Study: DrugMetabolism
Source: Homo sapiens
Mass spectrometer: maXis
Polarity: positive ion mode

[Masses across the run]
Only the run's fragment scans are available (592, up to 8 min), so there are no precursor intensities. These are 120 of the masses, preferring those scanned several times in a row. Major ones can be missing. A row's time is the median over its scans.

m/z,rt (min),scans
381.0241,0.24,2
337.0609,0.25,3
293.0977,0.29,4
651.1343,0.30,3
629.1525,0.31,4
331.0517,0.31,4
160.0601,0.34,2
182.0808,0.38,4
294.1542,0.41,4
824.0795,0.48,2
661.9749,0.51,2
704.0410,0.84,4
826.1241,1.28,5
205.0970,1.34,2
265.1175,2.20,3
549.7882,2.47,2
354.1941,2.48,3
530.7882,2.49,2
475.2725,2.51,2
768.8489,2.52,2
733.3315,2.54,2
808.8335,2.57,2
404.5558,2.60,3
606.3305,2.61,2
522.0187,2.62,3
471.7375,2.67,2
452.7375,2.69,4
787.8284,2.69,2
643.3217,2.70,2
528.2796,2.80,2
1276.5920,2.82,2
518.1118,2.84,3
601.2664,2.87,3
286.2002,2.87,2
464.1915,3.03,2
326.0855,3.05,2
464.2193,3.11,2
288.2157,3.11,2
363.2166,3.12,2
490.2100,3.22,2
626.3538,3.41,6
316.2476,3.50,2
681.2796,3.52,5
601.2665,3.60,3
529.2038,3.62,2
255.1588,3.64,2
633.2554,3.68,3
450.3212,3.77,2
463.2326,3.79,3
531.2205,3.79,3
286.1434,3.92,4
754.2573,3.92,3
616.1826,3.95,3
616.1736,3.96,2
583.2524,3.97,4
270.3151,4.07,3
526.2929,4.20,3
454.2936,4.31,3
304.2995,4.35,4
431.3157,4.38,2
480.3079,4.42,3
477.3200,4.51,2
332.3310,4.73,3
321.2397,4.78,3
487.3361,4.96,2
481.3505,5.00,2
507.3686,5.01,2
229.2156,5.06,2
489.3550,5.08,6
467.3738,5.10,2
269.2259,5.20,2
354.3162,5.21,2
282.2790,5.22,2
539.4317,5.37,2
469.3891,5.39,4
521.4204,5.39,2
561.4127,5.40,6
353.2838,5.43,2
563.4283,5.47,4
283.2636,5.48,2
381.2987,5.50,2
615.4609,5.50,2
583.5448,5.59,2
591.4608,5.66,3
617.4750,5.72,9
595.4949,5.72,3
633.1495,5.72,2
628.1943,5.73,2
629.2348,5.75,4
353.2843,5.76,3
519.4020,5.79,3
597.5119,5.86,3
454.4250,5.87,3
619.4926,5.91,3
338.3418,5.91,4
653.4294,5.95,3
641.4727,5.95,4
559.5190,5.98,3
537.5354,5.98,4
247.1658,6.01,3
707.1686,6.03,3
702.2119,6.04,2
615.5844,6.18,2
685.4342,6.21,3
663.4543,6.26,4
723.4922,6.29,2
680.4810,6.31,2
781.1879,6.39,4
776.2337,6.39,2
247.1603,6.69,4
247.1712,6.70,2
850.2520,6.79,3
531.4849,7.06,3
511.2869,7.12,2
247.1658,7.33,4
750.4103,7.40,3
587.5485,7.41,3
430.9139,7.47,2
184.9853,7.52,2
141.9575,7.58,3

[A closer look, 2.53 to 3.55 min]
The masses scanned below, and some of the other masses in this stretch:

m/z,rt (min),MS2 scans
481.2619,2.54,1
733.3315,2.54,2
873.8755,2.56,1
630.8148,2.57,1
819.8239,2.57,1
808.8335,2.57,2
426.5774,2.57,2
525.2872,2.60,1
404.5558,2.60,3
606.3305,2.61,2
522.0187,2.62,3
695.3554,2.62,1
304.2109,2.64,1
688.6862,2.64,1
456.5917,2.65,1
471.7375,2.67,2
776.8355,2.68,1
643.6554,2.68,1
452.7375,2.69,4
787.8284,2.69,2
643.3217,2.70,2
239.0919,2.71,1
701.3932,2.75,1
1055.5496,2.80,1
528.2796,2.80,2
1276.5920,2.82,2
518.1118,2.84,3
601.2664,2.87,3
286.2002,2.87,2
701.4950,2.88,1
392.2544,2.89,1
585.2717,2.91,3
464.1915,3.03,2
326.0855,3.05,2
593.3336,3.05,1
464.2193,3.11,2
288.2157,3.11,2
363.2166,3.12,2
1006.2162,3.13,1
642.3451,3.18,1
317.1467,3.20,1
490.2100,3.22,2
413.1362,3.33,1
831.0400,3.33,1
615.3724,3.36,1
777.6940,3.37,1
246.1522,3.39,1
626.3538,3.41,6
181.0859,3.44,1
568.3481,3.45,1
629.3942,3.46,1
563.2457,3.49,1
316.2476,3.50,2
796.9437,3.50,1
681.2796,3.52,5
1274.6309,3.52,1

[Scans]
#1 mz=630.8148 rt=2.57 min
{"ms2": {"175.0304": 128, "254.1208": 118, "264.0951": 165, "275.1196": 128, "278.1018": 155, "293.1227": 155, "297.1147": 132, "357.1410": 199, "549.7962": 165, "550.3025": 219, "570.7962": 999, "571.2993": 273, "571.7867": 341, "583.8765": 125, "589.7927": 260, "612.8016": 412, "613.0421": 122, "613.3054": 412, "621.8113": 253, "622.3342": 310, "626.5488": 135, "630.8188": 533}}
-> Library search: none. No formula scored well. Losses from the precursor: H2O to 612.8016, C2H4O2 to 570.7962.

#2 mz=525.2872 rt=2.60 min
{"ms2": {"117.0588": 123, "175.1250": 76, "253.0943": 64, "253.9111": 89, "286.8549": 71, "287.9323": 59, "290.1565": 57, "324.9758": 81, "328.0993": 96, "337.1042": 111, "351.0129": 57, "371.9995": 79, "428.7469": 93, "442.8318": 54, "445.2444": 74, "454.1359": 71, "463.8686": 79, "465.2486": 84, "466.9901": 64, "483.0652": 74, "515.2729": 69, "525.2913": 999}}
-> Ion formula probably C22H46NaO12+. This ion alone may not settle the call.

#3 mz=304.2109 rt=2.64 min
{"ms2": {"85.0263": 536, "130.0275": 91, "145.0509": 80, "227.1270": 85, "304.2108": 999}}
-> Composition C15H30NO5+; not identified further. A better scan would help confirm this.
Fragment ions:
  304.2108: precursor
  227.1270: C12H19O4+
  85.0263: C4H5O2+

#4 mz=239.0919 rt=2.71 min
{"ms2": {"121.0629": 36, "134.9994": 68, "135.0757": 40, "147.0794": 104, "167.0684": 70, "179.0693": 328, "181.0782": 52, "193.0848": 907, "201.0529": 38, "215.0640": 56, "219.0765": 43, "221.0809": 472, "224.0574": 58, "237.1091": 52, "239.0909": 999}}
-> Composition C12H15O5+; not identified further.
Fragment ions:
  239.0909: precursor
  221.0809: C12H13O4+ (loss of H2O)
  193.0848: C11H13O3+ (loss of CH2O2)
  179.0693: C10H11O3+ (loss of C2H4O2)
  167.0684: C9H11O3+ (loss of C3H4O2)
  147.0794: C10H11O+ (loss of C2H4O4)

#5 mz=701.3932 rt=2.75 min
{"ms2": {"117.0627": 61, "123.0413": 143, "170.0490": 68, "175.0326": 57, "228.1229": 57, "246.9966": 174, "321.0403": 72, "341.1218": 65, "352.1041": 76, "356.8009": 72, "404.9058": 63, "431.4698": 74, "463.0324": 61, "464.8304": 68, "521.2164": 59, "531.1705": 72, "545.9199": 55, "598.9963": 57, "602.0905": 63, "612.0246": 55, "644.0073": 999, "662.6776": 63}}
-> Ion formula probably C30H62NaO16+. This ion alone may not settle the call. Some main peaks are unassigned, so the spectrum may be mixed.

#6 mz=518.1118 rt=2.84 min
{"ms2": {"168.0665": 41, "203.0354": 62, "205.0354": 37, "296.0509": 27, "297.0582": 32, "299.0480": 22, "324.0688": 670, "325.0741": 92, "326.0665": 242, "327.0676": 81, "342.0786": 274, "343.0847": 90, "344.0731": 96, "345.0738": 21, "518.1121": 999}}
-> [M+H]+ of C24H21ClFN3O7; a weak lead is 1-hydroxymidazolam beta-glucuronide, O=C(O)C1OC(OCc2ncc3n2-c2ccc(Cl)cc2C(c2ccccc2F)=NC3)C(O)C(O)C1O or something close to it.
Fragment ions:
  518.1121: precursor
  342.0786: C18H14ClFN3O+
  324.0688: C18H12ClFN3+
  297.0582: C17H11ClFN2+

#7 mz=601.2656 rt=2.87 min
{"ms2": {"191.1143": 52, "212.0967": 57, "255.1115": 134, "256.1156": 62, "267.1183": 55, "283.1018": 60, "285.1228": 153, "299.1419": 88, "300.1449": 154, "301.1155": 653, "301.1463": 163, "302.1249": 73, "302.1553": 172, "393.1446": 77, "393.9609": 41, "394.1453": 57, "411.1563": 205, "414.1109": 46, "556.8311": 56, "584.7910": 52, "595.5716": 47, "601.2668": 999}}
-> Ion C33H37N4O7+, likely [M+H]+ of C33H36N4O7; structure open.
Fragment ions:
  601.2668: precursor
  414.1109: C23H16N3O5+
  394.1453: C26H20NO3+
  300.1449: C14H22NO6+
  299.1419: C22H19O+
  285.1228: C16H17N2O3+
  283.1018: C11H15N4O5+
  255.1115: C15H15N2O2+

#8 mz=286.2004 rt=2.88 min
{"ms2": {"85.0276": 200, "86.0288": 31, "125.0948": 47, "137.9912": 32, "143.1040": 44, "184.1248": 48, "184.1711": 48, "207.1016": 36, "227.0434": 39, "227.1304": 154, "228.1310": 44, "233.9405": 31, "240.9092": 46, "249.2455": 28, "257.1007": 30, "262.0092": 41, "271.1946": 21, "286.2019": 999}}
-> Composition C15H28NO4+; not identified further.

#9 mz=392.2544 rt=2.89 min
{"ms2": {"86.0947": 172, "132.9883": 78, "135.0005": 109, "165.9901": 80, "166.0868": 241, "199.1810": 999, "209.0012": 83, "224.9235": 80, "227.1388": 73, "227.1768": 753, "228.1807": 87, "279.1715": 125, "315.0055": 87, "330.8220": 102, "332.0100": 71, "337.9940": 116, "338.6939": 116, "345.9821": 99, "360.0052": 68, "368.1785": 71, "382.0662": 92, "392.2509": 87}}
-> Ion formula probably C21H34N3O4+.
Fragment ions:
  392.2509: precursor
  227.1388: C11H19N2O3+
  199.1810: C11H23N2O+
  166.0868: C9H12NO2+
  86.0947: C5H12N+
Chance of each structure for C21H33N3O4 [M+H]+:
  Leu-Leu-Phe, CC(C)CC(N)C(=O)NC(CC(C)C)C(=O)NC(Cc1ccccc1)C(=O)O 0.15
  Ile-Leu-Phe, CCC(C)C(N)C(=O)NC(CC(C)C)C(=O)NC(Cc1ccccc1)C(=O)O 0.14
  Ile-Ile-Phe, CCC(C)C(N)C(=O)NC(C(=O)NC(Cc1ccccc1)C(=O)O)C(C)CC 0.10
  Leu-Ile-Phe, CCC(C)C(NC(=O)C(N)CC(C)C)C(=O)NC(Cc1ccccc1)C(=O)O 0.08
  CCCCC(N)C(=O)NC(CC(C)C)C(=O)NC(Cc1ccccc1)C(=O)O 0.07
  none of these 0.46

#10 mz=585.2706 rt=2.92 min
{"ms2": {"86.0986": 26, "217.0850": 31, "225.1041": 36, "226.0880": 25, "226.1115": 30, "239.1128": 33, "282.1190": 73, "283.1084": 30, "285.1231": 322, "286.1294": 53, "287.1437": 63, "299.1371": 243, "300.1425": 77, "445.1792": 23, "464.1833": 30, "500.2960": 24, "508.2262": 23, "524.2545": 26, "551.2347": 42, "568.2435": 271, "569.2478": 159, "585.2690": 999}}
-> Ion formula probably C33H37N4O6+.
Fragment ions:
  585.2690: precursor
  568.2435: C33H34N3O6+ (loss of NH3)
  524.2545: C32H34N3O4+ (loss of CH3NO2)
  508.2262: C31H30N3O4+ (loss of C2H7NO2)
  445.1792: C31H25O3+
  299.1371: C17H19N2O3+
  287.1437: C21H19O+
  239.1128: C10H15N4O3+
  217.0850: C13H13O3+
Chance of each structure for C33H36N4O6 [M+H]+:
  C=CC1=C(C)C(=O)NC1=Cc1[nH]c(Cc2[nH]c(C=C3NC(=O)C(C)=C3C=C)c(C)c2CCC(=O)O)c(CCC(=O)O)c1C 0.07
  C=Cc1c(O)[nH]c(=Cc2[nH]c(Cc3[nH]c(C=c4[nH]c(O)c(C=C)c4=C)c(C)c3CCC(=O)O)c(CCC(=O)O)c2C)c1=C 0.07
  C=C=c1c(C)c(O)[nH]c1=Cc1[nH]c(Cc2[nH]c(C=c3[nH]c(O)c(C)c3=C=C)c(C)c2CCC(=O)O)c(CCC(=O)O)c1C 0.06
  none of these 0.80

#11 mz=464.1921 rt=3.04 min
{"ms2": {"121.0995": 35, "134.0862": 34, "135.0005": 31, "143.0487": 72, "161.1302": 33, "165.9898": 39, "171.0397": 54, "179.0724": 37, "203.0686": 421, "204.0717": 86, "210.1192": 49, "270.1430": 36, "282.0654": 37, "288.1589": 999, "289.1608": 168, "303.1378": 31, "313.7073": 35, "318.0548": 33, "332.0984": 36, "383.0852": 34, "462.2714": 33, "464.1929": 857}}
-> Ion C23H30NO9+, likely [M+H]+ of C23H29NO9; structure open.
Fragment ions:
  464.1929: precursor
  288.1589: C17H22NO3+
  203.0686: C12H11O3+
  143.0487: C10H7O+
Chance of each structure for C23H29NO9 [M+H]+:
  COc1cc(C=CC=CC(=O)N2CCCCC2)ccc1OC1OC(C(=O)O)C(O)C(O)C1O (in silico) 0.20
  none of these 0.80

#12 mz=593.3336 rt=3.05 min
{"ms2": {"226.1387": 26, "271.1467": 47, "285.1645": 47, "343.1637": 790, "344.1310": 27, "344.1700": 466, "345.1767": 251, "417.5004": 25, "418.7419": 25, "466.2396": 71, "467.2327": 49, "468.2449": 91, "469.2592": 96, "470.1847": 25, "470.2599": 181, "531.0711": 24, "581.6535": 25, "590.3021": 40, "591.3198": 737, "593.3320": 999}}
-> Ion C33H45N4O6+, likely [M+H]+ of C33H44N4O6; structure open. Likely class: Tetrapyrroles and derivatives.
Fragment ions:
  593.3320: precursor
  470.2599: C26H36N3O5+
  468.2449: C26H34N3O5+
  467.2327: C30H31N2O3+
  466.2396: C31H32NO3+
  343.1637: C19H23N2O4+
  285.1645: C22H21+
  271.1467: C21H19+
Chance of each structure for C33H44N4O6 [M+H]+:
  CCC1=C(C)C(=O)NC1CC1=NC(=Cc2[nH]c(CC3NC(=O)C(CC)C3C)c(C)c2CCC(=O)O)C(CCC(=O)O)=C1C (in silico) 0.12
  CCC=C(C)C(Cc1[nH]c(C=C2N=C(CC3NC(=O)C(C)=C3CC)C(C)=C2CCC(=O)O)c(CCC(=O)O)c1C)NC=O 0.04
  none of these 0.84

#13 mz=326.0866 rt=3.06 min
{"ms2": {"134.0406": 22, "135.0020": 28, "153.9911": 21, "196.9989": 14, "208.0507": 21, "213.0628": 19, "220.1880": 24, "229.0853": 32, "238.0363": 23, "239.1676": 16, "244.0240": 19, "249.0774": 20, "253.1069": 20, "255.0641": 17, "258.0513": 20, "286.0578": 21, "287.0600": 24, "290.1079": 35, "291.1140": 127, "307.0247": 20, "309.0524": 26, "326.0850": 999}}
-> [M+H]+ of C18H13ClFN3, probably Midazolam, Cc1ncc2n1-c1ccc(Cl)cc1C(c1ccccc1F)=NC2.

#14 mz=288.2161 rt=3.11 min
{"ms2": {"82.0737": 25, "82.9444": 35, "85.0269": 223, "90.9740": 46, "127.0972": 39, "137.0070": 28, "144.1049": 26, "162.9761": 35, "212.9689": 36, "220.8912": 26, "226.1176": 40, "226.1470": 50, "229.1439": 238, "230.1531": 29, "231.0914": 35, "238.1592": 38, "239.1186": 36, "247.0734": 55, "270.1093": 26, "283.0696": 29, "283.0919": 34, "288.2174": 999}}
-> Ion formula probably C15H30NO4+.

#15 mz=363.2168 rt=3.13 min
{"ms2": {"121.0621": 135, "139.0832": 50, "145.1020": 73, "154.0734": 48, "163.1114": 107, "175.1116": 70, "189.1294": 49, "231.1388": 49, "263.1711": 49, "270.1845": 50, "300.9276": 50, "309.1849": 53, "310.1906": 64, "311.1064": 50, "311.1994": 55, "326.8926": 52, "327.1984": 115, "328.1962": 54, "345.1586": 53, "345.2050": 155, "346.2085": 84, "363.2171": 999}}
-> Ion C21H31O5+, likely [M+H]+ of C21H30O5; structure open.

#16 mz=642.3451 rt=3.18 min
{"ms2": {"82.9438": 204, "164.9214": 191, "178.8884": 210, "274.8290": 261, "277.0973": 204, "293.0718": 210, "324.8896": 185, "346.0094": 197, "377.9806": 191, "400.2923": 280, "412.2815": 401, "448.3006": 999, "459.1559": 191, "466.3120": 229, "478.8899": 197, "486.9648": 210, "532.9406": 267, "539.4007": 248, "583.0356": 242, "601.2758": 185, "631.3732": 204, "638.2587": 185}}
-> Ion formula probably C32H52NO12+. A better scan would help confirm this. Some main peaks are unassigned, so the spectrum may be mixed.

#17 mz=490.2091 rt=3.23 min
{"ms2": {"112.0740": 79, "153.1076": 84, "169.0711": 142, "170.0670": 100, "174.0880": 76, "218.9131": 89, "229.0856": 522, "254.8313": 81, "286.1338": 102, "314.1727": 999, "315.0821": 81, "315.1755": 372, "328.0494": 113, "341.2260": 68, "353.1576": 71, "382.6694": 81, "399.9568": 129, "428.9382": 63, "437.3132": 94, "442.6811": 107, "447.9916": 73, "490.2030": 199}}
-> Ion C25H32NO9+, likely [M+H]+ of C25H31NO9; structure open. A better scan would help confirm this.
Fragment ions:
  490.2030: precursor
  353.1576: C18H25O7+
  315.0821: C17H15O6+
  314.1727: C19H24NO3+
  229.0856: C14H13O3+
  169.0711: C5H13O6+
  112.0740: C6H10NO+

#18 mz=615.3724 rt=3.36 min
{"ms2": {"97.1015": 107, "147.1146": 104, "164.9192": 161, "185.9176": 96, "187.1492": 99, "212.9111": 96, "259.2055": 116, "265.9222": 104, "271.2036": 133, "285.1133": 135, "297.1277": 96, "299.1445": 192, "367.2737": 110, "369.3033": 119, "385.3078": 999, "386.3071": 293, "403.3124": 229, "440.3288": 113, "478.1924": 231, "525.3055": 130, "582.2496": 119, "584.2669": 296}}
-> Ion formula probably C32H55O11+.
Fragment ions:
  525.3055: C28H45O9+ (loss of C4H10O2)
  385.3078: C26H41O2+
  297.1277: C22H17O+
  285.1133: C17H17O4+
  271.2036: C19H27O+
  259.2055: C18H27O+
  187.1492: C14H19+
  147.1146: C11H15+
  97.1015: C7H13+

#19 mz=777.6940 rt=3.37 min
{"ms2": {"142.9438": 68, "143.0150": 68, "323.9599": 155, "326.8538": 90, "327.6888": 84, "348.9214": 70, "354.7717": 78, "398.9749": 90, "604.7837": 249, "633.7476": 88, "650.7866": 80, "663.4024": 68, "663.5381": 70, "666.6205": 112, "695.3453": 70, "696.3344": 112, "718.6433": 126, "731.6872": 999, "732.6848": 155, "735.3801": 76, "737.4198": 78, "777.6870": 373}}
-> Ion formula probably C47H94NaO6+. A better scan would help confirm this.
Fragment ions:
  777.6870: precursor
  731.6872: C46H92NaO4+ (loss of CH2O2)

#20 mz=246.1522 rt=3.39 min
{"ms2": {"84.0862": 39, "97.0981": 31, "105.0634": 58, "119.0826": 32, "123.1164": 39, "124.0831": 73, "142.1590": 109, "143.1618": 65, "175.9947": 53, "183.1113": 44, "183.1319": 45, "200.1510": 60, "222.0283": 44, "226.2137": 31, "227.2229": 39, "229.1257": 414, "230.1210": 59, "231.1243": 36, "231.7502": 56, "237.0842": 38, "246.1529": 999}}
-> Tentatively 2-octyl-1,3-thiazolidine-4-carboxylic acid, CCCCCCCCC1NC(C(=O)O)CS1 (C12H23NO2S, [M+H]+). A better scan would help confirm this.
Fragment ions:
  246.1529: precursor
  230.1210: C11H20NO2S+ (loss of CH4)
  229.1257: C12H21O2S+ (loss of NH3)
  142.1590: C9H20N+
  123.1164: C9H15+
Chance of each structure for C12H23NO2S [M+H]+:
  2-octyl-1,3-thiazolidine-4-carboxylic acid, CCCCCCCCC1NC(C(=O)O)CS1 0.61
  2-heptyl-2-methyl-1,3-thiazolidine-4-carboxylic acid, CCCCCCCC1(C)NC(C(=O)O)CS1 0.03
  none of these 0.36

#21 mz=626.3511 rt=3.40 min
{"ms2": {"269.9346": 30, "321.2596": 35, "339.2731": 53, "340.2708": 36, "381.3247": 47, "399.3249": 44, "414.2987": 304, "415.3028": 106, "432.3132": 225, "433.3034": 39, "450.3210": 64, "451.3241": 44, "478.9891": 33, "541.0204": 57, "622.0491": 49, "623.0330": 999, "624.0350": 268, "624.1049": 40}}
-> Ion formula probably C32H52NO11+. Some main peaks are unassigned, so the spectrum may be mixed.

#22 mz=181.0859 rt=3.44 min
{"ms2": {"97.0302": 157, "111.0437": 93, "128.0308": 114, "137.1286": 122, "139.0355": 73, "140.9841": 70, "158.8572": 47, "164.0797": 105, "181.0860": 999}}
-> Ion formula probably C10H13O3+.

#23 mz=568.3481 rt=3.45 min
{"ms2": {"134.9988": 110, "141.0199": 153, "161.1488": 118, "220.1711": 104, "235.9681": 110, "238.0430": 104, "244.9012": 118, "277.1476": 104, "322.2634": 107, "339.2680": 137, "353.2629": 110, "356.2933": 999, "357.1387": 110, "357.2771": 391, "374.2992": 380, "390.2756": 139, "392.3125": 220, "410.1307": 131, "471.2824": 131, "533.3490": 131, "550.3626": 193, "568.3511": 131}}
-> Ion formula probably C30H50NO9+.
Fragment ions:
  568.3511: precursor
  392.3125: C24H42NO3+
  390.2756: C27H36NO+
  357.2771: C24H37O2+
  356.2933: C24H38NO+
  339.2680: C24H35O+

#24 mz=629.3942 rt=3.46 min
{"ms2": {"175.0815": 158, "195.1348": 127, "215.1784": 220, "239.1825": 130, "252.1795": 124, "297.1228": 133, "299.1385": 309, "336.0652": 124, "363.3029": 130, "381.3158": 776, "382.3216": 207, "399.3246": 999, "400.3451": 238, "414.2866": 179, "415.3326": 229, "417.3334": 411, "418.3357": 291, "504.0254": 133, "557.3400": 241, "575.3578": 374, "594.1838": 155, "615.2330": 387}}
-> Ion formula probably C33H57O11+. A better scan would help confirm this. Some main peaks are unassigned, so the spectrum may be mixed.

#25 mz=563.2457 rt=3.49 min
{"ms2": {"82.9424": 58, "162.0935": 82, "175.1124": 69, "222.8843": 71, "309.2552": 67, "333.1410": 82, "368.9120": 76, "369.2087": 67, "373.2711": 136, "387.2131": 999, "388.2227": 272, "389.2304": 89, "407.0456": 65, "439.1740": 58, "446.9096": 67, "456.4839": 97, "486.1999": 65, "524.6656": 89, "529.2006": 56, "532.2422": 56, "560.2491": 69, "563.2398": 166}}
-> Ion formula probably C27H40NaO11+.
Fragment ions:
  563.2398: precursor
  439.1740: C25H27O7+
  387.2131: C21H32NaO5+
  369.2087: C16H33O9+
  333.1410: C11H25O11+
  175.1124: C12H15O+

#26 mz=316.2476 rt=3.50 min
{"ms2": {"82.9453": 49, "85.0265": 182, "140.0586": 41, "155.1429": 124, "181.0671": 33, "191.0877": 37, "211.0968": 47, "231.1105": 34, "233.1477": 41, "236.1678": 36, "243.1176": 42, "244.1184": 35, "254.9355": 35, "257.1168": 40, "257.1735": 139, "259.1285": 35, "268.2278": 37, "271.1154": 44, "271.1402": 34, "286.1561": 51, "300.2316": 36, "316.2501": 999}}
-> Ion formula probably C17H34NO4+.

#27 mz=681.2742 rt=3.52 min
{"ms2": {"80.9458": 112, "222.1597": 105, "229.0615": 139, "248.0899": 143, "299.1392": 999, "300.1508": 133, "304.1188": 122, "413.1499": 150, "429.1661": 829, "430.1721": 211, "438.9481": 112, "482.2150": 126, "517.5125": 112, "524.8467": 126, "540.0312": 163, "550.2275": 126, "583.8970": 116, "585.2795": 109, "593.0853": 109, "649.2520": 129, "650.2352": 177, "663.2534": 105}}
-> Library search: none. No formula scored well.

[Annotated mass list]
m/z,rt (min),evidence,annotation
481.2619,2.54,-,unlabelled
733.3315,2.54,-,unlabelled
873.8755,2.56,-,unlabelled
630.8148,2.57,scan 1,unlabelled
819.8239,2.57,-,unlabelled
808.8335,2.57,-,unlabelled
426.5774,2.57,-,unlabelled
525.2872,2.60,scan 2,tentatively C22H46NaO12+
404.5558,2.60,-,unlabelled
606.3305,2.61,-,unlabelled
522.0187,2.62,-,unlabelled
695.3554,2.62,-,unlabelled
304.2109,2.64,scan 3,probably C15H30NO5+
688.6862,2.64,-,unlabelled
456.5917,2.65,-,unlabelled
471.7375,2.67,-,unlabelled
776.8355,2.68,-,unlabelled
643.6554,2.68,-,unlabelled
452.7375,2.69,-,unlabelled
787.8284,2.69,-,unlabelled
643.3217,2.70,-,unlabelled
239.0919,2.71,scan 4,C12H15O5+
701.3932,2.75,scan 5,tentatively C30H62NaO16+ (the spectrum may be mixed)
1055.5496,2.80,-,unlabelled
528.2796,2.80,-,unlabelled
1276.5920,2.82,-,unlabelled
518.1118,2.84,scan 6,"tentatively 1-hydroxymidazolam beta-glucuronide or an isomer, C24H21ClFN3O7 [M+H]+"
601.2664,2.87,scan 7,probably C33H36N4O7 [M+H]+
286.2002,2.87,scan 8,probably C15H28NO4+
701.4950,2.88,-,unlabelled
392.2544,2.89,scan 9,tentatively C21H34N3O4+
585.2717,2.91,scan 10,tentatively C33H37N4O6+
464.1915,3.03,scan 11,probably C23H29NO9 [M+H]+
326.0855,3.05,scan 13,"likely Midazolam, C18H13ClFN3 [M+H]+"
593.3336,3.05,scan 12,probably C33H44N4O6 [M+H]+
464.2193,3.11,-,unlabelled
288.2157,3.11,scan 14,tentatively C15H30NO4+
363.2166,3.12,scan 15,probably C21H30O5 [M+H]+
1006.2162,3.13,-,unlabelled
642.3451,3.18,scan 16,tentatively C32H52NO12+ (the spectrum may be mixed)
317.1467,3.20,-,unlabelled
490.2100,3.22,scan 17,probably C25H31NO9 [M+H]+
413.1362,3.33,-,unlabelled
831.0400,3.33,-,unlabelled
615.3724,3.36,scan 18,tentatively C32H55O11+
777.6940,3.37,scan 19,tentatively C47H94NaO6+
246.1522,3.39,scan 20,"tentatively 2-octyl-1,3-thiazolidine-4-carboxylic acid, C12H23NO2S [M+H]+"
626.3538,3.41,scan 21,tentatively C32H52NO11+ (the spectrum may be mixed)
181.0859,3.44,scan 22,tentatively C10H13O3+
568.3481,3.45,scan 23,tentatively C30H50NO9+
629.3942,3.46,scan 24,tentatively C33H57O11+ (the spectrum may be mixed)
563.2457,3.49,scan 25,tentatively C27H40NaO11+
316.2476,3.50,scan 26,tentatively C17H34NO4+
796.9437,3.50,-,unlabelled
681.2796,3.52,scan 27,unlabelled
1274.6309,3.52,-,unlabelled